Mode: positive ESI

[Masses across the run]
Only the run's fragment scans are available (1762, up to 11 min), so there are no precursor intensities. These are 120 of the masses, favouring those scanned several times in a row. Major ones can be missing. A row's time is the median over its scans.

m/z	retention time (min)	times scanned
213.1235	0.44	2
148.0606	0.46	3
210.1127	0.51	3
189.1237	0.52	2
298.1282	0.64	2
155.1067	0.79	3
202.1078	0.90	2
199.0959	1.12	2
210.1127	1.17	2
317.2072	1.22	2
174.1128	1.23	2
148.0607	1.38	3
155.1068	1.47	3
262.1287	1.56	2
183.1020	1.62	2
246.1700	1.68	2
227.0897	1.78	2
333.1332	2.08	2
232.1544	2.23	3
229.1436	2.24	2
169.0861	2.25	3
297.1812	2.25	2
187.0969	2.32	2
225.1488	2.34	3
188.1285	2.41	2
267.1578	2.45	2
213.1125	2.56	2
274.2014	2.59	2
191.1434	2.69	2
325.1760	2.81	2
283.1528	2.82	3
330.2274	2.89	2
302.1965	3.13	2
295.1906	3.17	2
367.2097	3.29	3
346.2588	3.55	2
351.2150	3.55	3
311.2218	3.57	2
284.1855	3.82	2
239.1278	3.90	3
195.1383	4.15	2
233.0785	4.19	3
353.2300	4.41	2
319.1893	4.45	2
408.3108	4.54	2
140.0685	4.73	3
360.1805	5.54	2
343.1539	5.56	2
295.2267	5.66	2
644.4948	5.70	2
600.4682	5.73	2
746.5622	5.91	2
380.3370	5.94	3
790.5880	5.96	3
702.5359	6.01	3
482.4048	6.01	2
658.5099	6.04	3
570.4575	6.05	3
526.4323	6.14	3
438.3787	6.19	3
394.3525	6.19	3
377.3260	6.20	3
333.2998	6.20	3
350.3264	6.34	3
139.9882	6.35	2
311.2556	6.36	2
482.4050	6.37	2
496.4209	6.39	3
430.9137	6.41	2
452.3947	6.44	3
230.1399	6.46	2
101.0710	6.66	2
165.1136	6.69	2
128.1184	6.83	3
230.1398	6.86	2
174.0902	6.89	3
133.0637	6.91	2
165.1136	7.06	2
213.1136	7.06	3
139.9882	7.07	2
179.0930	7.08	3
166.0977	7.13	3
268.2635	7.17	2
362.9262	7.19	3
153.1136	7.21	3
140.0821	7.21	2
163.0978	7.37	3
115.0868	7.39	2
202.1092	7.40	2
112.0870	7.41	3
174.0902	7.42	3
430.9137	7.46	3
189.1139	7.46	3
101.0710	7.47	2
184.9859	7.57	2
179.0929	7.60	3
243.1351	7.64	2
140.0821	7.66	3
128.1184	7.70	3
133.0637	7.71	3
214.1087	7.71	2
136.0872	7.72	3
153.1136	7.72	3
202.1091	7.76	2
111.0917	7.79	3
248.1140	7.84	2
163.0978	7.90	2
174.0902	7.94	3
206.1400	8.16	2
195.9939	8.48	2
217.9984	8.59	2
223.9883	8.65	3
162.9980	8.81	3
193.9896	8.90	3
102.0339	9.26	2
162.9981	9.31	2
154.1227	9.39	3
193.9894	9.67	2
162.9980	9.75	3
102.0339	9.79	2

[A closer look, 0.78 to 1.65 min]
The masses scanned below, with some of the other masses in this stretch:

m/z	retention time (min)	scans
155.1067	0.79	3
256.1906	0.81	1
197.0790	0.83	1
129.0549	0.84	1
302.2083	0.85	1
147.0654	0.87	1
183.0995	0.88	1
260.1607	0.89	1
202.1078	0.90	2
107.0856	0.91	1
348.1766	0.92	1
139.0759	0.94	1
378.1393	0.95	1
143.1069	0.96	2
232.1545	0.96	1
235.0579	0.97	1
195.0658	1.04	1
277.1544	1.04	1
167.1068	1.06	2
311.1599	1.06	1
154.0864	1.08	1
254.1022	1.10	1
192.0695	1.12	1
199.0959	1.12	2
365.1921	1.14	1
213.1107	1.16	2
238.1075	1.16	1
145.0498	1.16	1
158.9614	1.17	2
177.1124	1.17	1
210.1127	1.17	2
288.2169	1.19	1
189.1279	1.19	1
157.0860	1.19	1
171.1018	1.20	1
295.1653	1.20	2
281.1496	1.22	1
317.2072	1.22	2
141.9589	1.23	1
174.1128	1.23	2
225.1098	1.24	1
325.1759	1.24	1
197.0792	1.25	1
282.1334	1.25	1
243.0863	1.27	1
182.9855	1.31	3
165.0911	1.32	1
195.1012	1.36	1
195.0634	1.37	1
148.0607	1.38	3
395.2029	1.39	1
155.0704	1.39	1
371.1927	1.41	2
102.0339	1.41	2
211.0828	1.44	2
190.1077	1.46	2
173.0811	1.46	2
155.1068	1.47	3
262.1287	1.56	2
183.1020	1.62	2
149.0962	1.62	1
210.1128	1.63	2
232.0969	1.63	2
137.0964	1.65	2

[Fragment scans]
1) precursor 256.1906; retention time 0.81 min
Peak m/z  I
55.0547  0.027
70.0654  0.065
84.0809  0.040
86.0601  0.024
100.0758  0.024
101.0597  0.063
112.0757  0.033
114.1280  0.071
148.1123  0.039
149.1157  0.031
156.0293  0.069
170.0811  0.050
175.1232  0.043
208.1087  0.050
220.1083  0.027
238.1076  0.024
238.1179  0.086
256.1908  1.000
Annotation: By mass alone: 170.0811 C8H12NO3+, 114.1280 C7H16N+, 112.0757 C6H10NO+, 101.0597 C5H9O2+, 100.0758 C5H10NO+, 86.0601 C4H8NO+, 84.0809 C5H10N+, 70.0654 C4H8N+, 55.0547 C4H7+.

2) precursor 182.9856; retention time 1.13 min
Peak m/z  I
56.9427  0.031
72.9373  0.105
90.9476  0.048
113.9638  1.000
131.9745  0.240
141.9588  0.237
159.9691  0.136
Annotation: Likely inorganic or metal-containing ion. (p = 0.80)

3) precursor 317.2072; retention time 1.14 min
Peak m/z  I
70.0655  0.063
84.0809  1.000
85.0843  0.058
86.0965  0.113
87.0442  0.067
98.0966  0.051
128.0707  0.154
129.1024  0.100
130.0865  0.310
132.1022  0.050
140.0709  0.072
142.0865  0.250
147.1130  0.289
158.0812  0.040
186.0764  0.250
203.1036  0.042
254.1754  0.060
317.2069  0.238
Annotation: Likely formula C15H28N2O5 ([M+H]+, ion C15H29N2O5+). (p = 0.78). Likely class: Carboxylic acids and derivatives.
Fragment ions:
317.2069 C15H29N2O5+ precursor
254.1754 C14H24NO3+ (CH5NO2 lost)
203.1036 C8H15N2O4+ (C7H14O lost)
186.0764 C8H12NO4+ (C7H17NO lost)
147.1130 C6H15N2O2+ (C9H14O3 lost)
142.0865 C7H12NO2+ (C8H17NO3 lost)
140.0709 C7H10NO2+ (C8H19NO3 lost)
132.1022 C6H14NO2+ (C9H15NO3 lost)
130.0865 C6H12NO2+ (C9H17NO3 lost)
129.1024 C6H13N2O+ (C9H16O4 lost)
128.0707 C6H10NO2+ (C9H19NO3 lost)
98.0966 C6H12N+
87.0442 C4H7O2+
86.0965 C5H12N+
84.0809 C5H10N+
70.0655 C4H8N+
Candidates for C15H28N2O5 [M+H]+, with the chance of each:
13% 9-[[(5S)-5-amino-5-carboxypentyl]amino]-9-oxononanoic acid, NC(CCCCNC(=O)CCCCCCCC(=O)O)C(=O)O
4% 9-[[(1S)-5-amino-1-carboxypentyl]amino]-9-oxononanoic acid, NCCCCC(NC(=O)CCCCCCCC(=O)O)C(=O)O (in silico)
83% none of these

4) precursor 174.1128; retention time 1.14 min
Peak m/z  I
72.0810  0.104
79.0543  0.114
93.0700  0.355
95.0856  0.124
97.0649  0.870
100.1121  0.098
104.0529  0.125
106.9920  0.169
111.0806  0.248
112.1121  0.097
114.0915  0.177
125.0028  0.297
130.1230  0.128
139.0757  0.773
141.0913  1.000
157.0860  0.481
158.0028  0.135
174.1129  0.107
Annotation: Ion formula C8H16NO3+; adduct and structure open. (p = 0.94).
Fragment ions:
174.1129 C8H16NO3+ precursor
157.0860 C8H13O3+ (NH3 lost)
139.0757 C8H11O2+ (H2O + NH3 lost)
130.1230 C7H16NO+ (CO2 lost)
114.0915 C6H12NO+ (C2H4O2 lost)
112.1121 C7H14N+ (CH2O3 lost)
111.0806 C7H11O+ (CH5NO2 lost)
100.1121 C6H14N+ (C2H2O3 lost)
97.0649 C6H9O+ (C2H7NO2 lost)
95.0856 C7H11+ (CH5NO3 lost)
93.0700 C7H9+
79.0543 C6H7+
72.0810 C4H10N+ (C4H6O3 lost)

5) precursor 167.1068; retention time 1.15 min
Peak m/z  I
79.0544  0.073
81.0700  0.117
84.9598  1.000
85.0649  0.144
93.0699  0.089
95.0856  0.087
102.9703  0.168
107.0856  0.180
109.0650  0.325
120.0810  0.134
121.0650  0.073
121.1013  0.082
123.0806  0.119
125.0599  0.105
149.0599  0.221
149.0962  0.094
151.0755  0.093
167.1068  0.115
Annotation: Neutral losses: C3H6 to 125.0599, C2H4O2 to 107.0856. By mass alone: 151.0755 C9H11O2+, 149.0962 C10H13O+, 125.0599 C7H9O2+, 123.0806 C8H11O+, 121.1013 C9H13+, 121.0650 C8H9O+, 120.0810 C8H10N+, 109.0650 C7H9O+, 107.0856 C8H11+, 95.0856 C7H11+, 93.0699 C7H9+, 85.0649 C5H9O+, 81.0700 C6H9+, 79.0544 C6H7+.

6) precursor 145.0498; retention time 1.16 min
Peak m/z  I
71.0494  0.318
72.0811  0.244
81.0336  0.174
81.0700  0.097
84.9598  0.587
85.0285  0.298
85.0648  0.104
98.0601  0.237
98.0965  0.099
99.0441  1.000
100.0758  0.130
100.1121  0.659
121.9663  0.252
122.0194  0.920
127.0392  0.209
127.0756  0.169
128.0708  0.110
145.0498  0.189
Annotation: Ion formula C6H9O4+; adduct and structure open. Some main peaks are unassigned, so the spectrum may be mixed.

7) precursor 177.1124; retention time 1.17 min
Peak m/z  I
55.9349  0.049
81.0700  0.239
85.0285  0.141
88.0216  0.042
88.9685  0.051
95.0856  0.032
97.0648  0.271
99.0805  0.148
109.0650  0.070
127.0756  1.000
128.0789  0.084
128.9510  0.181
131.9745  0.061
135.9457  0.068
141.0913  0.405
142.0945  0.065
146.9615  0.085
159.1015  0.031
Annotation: Likely formula C8H16O4 ([M+H]+, ion C8H17O4+). (p = 0.80).
Fragment ions:
141.0913 C8H13O2+ (2 H2O lost)
127.0756 C7H11O2+
109.0650 C7H9O+
99.0805 C6H11O+ (C2H6O3 lost)
97.0648 C6H9O+
85.0285 C4H5O2+
81.0700 C6H9+
Candidates for C8H16O4 [M+H]+, with the chance of each:
15% methyl 2-deoxy-glucoside, COC1CC(O)C(C)C(CO)O1
5% cladinose, COC1(C)CC(O)OC(C)C1O
4% 5-[(1S)-1-hydroxyethyl]-4-methoxy-4-methyloxolan-2-ol, COC1(C)CC(O)OC1C(C)O
76% none of these

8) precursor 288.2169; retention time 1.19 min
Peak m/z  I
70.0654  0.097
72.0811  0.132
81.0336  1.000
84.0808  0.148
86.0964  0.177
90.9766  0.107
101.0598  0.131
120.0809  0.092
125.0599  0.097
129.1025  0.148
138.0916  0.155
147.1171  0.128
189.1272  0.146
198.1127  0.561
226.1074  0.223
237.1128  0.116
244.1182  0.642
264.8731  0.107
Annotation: Best ion formula, uncertain: C15H30NO4+. (p = 0.88).
Fragment ions:
189.1272 C13H17O+
147.1171 C11H15+
138.0916 C8H12NO+
125.0599 C7H9O2+
120.0809 C8H10N+
101.0598 C5H9O2+ (C10H21NO2 lost)
86.0964 C5H12N+
84.0808 C5H10N+
81.0336 C5H5O+
72.0811 C4H10N+
70.0654 C4H8N+

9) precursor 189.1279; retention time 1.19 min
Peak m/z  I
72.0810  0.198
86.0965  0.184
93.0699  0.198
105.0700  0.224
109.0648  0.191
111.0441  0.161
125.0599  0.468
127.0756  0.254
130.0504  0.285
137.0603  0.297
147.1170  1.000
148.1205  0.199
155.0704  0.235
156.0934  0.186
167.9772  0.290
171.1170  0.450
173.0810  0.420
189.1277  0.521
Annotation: Neutral losses: H2O to 171.1170, C2H2O to 147.1170. By mass alone: 171.1170 C13H15+, 147.1170 C11H15+, 109.0648 C7H9O+, 105.0700 C8H9+, 93.0699 C7H9+.

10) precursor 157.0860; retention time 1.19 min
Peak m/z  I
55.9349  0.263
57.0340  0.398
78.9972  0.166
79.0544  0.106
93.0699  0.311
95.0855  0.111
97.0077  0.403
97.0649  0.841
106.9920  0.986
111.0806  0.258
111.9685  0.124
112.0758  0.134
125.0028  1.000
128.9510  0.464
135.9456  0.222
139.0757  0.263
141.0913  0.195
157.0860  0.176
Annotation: Likely formula C8H12O3 ([M+H]+, ion C8H13O3+). Some main peaks are unassigned, so the spectrum may be mixed.

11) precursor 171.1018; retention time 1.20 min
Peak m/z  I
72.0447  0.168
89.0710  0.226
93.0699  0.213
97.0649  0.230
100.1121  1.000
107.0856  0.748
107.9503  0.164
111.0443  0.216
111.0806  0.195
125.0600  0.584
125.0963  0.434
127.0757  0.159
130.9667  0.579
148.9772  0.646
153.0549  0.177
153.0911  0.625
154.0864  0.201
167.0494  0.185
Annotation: Likely formula C9H14O3 ([M+H]+, ion C9H15O3+). (p = 0.95).
Fragment ions:
153.0911 C9H13O2+ (H2O lost)
127.0757 C7H11O2+ (C2H4O lost)
125.0963 C8H13O+ (CH2O2 lost)
125.0600 C7H9O2+ (C2H6O lost)
111.0806 C7H11O+ (C2H4O2 lost)
111.0443 C6H7O2+ (C3H8O lost)
107.0856 C8H11+ (CH2O2 + H2O lost)
97.0649 C6H9O+ (C3H6O2 lost)
93.0699 C7H9+ (C2H6O3 lost)
Candidates for C9H14O3 [M+H]+, with the chance of each:
12% 4-hydroxybut-2-enyl 2-methylbut-2-enoate, CC=C(C)C(=O)OCC=CCO
3% 3-Hexenyl pyruvate, CCC=CCCOC(=O)C(C)=O
85% none of these

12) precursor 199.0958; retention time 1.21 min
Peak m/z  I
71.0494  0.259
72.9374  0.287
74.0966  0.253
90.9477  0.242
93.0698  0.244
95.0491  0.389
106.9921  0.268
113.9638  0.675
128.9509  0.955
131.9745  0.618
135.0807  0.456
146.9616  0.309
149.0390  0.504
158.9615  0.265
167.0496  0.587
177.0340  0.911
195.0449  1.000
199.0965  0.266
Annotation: Likely formula C10H14O4 ([M+H]+, ion C10H15O4+). Some main peaks are unassigned, so the spectrum may be mixed.

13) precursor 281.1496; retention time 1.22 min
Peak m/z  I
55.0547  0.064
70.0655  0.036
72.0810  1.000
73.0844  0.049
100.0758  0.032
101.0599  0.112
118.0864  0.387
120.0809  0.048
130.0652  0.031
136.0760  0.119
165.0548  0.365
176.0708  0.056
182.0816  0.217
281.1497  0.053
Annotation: [M+H]+ of C14H20N2O4; probably Val-Tyr, CC(C)C(N)C(=O)NC(Cc1ccc(O)cc1)C(=O)O or a near isomer. (p = 0.79). Likely class: Carboxylic acids and derivatives.
Fragment ions:
281.1497 C14H21N2O4+ precursor
182.0816 C9H12NO3+ (C5H9NO lost)
176.0708 C10H10NO2+ (C4H11NO2 lost)
165.0548 C9H9O3+ (C5H12N2O lost)
136.0760 C8H10NO+ (C6H11NO3 lost)
120.0809 C8H10N+ (C6H11NO4 lost)
118.0864 C5H12NO2+ (C9H9NO2 lost)
101.0599 C5H9O2+ (C9H12N2O2 lost)
72.0810 C4H10N+
55.0547 C4H7+

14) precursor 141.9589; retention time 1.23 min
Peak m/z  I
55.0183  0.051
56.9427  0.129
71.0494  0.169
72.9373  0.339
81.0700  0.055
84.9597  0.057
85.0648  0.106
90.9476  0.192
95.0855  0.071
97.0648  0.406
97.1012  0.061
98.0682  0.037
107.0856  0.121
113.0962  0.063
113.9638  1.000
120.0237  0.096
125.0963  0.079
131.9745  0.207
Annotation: Likely iron adduct ion: FeC3H4NO2+. (p = 0.97)

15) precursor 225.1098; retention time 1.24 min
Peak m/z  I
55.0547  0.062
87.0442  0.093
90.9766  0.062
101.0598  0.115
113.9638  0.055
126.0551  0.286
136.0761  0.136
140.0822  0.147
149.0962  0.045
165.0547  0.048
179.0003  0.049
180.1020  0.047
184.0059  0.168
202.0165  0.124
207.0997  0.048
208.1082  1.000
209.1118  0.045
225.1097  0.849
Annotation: Likely formula C10H18O4 ([M+Na]+, ion C10H18NaO4+).

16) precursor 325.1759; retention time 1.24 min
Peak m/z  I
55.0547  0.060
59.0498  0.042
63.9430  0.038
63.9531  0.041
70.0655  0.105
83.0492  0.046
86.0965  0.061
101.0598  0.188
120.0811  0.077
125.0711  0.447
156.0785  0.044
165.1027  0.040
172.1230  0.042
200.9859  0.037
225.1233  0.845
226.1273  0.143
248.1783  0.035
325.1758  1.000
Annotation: Best ion formula, uncertain: C16H25N2O5+. A better scan would help confirm this. (p = 0.77).
Fragment ions:
325.1758 C16H25N2O5+ precursor
225.1233 C11H17N2O3+ (C5H8O2 lost)
165.1027 C9H13N2O+ (C7H12O4 lost)
125.0711 C6H9N2O+
120.0811 C8H10N+
101.0598 C5H9O2+
86.0965 C5H12N+
83.0492 C5H7O+
70.0655 C4H8N+
59.0498 C3H7O+
55.0547 C4H7+

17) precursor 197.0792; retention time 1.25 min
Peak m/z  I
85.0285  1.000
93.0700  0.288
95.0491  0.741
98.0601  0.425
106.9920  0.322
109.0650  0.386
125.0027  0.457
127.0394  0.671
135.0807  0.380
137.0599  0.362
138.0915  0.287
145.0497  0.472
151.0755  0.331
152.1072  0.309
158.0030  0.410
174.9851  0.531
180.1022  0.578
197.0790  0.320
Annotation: By mass alone: 151.0755 C9H11O2+, 145.0497 C6H9O4+, 137.0599 C8H9O2+, 135.0807 C9H11O+, 127.0394 C6H7O3+, 109.0650 C7H9O+, 95.0491 C6H7O+, 93.0700 C7H9+, 85.0285 C4H5O2+.

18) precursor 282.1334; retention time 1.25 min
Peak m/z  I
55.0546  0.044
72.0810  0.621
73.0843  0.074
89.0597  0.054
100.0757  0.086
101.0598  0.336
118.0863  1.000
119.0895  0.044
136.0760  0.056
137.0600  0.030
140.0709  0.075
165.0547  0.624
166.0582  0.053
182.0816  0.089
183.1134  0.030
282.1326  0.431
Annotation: Likely formula C14H19NO5 ([M+H]+, ion C14H20NO5+). (p = 0.87). Likely class: Carboxylic acids and derivatives.
Fragment ions:
282.1326 C14H20NO5+ precursor
182.0816 C9H12NO3+ (C5H8O2 lost)
165.0547 C9H9O3+ (C5H11NO2 lost)
140.0709 C7H10NO2+ (C7H10O3 lost)
136.0760 C8H10NO+ (C6H10O4 lost)
118.0863 C5H12NO2+ (C9H8O3 lost)
101.0598 C5H9O2+ (C9H11NO3 lost)
100.0757 C5H10NO+ (C9H10O4 lost)
89.0597 C4H9O2+ (C10H11NO3 lost)
72.0810 C4H10N+
55.0546 C4H7+

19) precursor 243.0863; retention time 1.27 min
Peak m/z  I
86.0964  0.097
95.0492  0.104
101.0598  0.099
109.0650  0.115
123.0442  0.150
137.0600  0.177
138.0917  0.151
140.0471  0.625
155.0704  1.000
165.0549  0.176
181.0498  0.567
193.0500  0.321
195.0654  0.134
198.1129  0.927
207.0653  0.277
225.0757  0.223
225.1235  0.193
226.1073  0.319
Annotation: Tentatively 2,3-dihydroxy-1-(4-hydroxy-3,5-dimethoxyphenyl)propan-1-one, COc1cc(C(=O)C(O)CO)cc(OC)c1O or a related isomer (C11H14O6, [M+H]+). (p = 0.51). Likely class: Organooxygen compounds.
Fragment ions:
225.0757 C11H13O5+ (H2O lost)
207.0653 C11H11O4+ (2 H2O lost)
195.0654 C10H11O4+ (CH4O2 lost)
193.0500 C10H9O4+
181.0498 C9H9O4+ (C2H6O2 lost)
165.0549 C9H9O3+ (C2H6O3 lost)
155.0704 C8H11O3+ (C3H4O3 lost)
140.0471 C7H8O3+•
137.0600 C8H9O2+ (C3H6O4 lost)
123.0442 C7H7O2+ (C4H8O4 lost)
109.0650 C7H9O+ (C4H6O5 lost)
101.0598 C5H9O2+ (C6H6O4 lost)
95.0492 C6H7O+ (C5H8O5 lost)
Candidates for C11H14O6 [M+H]+, with the chance of each:
42% 2,3-dihydroxy-1-(4-hydroxy-3,5-dimethoxyphenyl)propan-1-one, COc1cc(C(=O)C(O)CO)cc(OC)c1O
58% none of these

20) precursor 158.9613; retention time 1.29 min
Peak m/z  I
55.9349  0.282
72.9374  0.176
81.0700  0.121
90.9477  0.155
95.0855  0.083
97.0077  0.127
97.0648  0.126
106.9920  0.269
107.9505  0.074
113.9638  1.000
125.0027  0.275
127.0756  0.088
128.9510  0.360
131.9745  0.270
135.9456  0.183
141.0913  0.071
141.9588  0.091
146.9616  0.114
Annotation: Likely salt cluster ion. (p = 0.80)

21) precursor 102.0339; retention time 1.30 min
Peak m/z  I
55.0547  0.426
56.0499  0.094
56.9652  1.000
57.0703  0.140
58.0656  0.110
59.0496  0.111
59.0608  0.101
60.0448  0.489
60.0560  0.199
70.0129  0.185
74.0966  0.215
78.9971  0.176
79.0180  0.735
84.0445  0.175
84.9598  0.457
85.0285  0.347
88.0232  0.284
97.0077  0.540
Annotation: Unassigned.

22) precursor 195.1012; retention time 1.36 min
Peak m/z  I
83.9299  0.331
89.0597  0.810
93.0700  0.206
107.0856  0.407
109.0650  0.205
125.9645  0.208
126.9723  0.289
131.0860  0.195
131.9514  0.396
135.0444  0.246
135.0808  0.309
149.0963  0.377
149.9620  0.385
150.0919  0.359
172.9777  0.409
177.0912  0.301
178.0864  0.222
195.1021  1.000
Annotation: Neutral losses: H2O to 177.0912, CH2O2 to 149.0963, C2H4O2 to 135.0808, CH2O2 + H2O to 131.0860. By mass alone: 150.0919 C9H12NO+, 149.0963 C10H13O+, 135.0808 C9H11O+, 131.0860 C10H11+, 109.0650 C7H9O+, 107.0856 C8H11+, 93.0700 C7H9+, 89.0597 C4H9O2+.

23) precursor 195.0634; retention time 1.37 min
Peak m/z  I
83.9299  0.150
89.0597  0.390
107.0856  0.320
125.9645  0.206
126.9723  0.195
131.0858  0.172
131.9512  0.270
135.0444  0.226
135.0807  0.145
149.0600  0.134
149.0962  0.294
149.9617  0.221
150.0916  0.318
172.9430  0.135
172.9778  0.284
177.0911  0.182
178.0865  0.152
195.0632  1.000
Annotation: By mass alone: 107.0856 C8H11+, 89.0597 C4H9O2+.

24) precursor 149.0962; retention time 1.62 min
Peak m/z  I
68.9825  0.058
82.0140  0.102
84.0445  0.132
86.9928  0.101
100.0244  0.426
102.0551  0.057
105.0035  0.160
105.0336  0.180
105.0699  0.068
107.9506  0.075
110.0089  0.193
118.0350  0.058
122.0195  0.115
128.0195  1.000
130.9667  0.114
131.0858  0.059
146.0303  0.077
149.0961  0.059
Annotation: Best ion formula, uncertain: C10H13O+. Some main peaks are unassigned, so the spectrum may be mixed.

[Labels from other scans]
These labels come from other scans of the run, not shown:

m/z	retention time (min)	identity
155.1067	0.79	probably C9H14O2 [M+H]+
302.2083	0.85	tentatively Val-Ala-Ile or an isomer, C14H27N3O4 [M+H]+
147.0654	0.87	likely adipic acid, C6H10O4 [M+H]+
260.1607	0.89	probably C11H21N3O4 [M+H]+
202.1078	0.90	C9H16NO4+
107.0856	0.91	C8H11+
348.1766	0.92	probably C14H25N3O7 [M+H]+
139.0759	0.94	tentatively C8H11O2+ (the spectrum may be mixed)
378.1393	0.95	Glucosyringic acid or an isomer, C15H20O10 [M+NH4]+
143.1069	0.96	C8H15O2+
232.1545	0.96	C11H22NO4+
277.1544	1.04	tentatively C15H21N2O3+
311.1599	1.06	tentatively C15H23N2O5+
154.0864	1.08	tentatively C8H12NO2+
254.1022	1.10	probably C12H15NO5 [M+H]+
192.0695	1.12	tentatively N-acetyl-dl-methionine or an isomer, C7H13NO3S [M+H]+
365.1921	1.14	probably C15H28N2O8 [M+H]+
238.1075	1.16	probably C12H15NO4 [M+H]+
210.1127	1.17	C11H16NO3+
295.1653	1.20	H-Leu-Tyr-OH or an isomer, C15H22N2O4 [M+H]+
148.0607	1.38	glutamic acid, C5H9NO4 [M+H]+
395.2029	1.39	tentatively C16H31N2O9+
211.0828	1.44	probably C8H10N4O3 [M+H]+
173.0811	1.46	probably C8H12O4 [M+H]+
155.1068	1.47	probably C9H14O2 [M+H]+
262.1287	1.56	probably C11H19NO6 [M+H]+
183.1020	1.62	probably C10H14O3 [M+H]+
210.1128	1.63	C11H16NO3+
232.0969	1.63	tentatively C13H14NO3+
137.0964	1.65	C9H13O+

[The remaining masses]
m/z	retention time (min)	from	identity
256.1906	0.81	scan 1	unlabelled
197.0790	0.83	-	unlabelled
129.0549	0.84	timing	probably [M+H-H2O]+ of the molecule that gives 147.0654 (likely adipic acid)
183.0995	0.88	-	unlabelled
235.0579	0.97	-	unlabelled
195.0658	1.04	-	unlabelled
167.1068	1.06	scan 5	unlabelled
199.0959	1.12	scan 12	probably C10H14O4 [M+H]+ (the spectrum may be mixed)
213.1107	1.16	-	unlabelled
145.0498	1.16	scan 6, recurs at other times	probably C6H9O4+ (the spectrum may be mixed) (perhaps background, or a peak's tail)
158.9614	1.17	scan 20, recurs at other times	probably a salt cluster ion (perhaps background, or a peak's tail)
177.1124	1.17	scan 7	probably C8H16O4 [M+H]+
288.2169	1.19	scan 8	tentatively C15H30NO4+
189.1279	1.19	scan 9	unlabelled
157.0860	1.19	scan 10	probably C8H12O3 [M+H]+ (the spectrum may be mixed)
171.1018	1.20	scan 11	probably C9H14O3 [M+H]+
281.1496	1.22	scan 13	likely Val-Tyr or an isomer, C14H20N2O4 [M+H]+
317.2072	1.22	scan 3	probably C15H28N2O5 [M+H]+
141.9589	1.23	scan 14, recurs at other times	probably an iron adduct ion (perhaps background, or a peak's tail)
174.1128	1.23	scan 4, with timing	probably [M+NH4]+ of the molecule that gives 157.0860 (C8H12O3)
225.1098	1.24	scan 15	probably C10H18O4 [M+Na]+
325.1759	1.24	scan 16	tentatively C16H25N2O5+
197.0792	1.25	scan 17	unlabelled
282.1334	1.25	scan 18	probably C14H19NO5 [M+H]+
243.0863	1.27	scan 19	tentatively 2,3-dihydroxy-1-(4-hydroxy-3,5-dimethoxyphenyl)propan-1-one or an isomer, C11H14O6 [M+H]+
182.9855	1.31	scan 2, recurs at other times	probably an inorganic or metal-containing ion (perhaps background, or a peak's tail)
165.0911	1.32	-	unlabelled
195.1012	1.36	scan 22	unlabelled
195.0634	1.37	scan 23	unlabelled
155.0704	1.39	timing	probably [M+H-H2O]+ of the molecule that gives 173.0811 (C8H12O4)
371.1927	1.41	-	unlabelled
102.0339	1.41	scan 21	unlabelled
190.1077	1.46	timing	probably [M+NH4]+ of the molecule that gives 173.0811 (C8H12O4)
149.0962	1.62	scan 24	tentatively C10H13O+ (the spectrum may be mixed)

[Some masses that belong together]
- At 0.87 min, 2 masses probably come from one molecule, likely adipic acid (C6H10O4): 147.0654 [M+H]+ and 129.0549 [M+H-H2O]+.
- At 1.19 min, 2 masses probably come from one molecule, C8H12O3: 157.0860 [M+H]+ and 174.1128 [M+NH4]+.
- At 1.46 min, 3 masses probably come from one molecule, C8H12O4: 173.0811 [M+H]+, 190.1077 [M+NH4]+ and 155.0704 [M+H-H2O]+.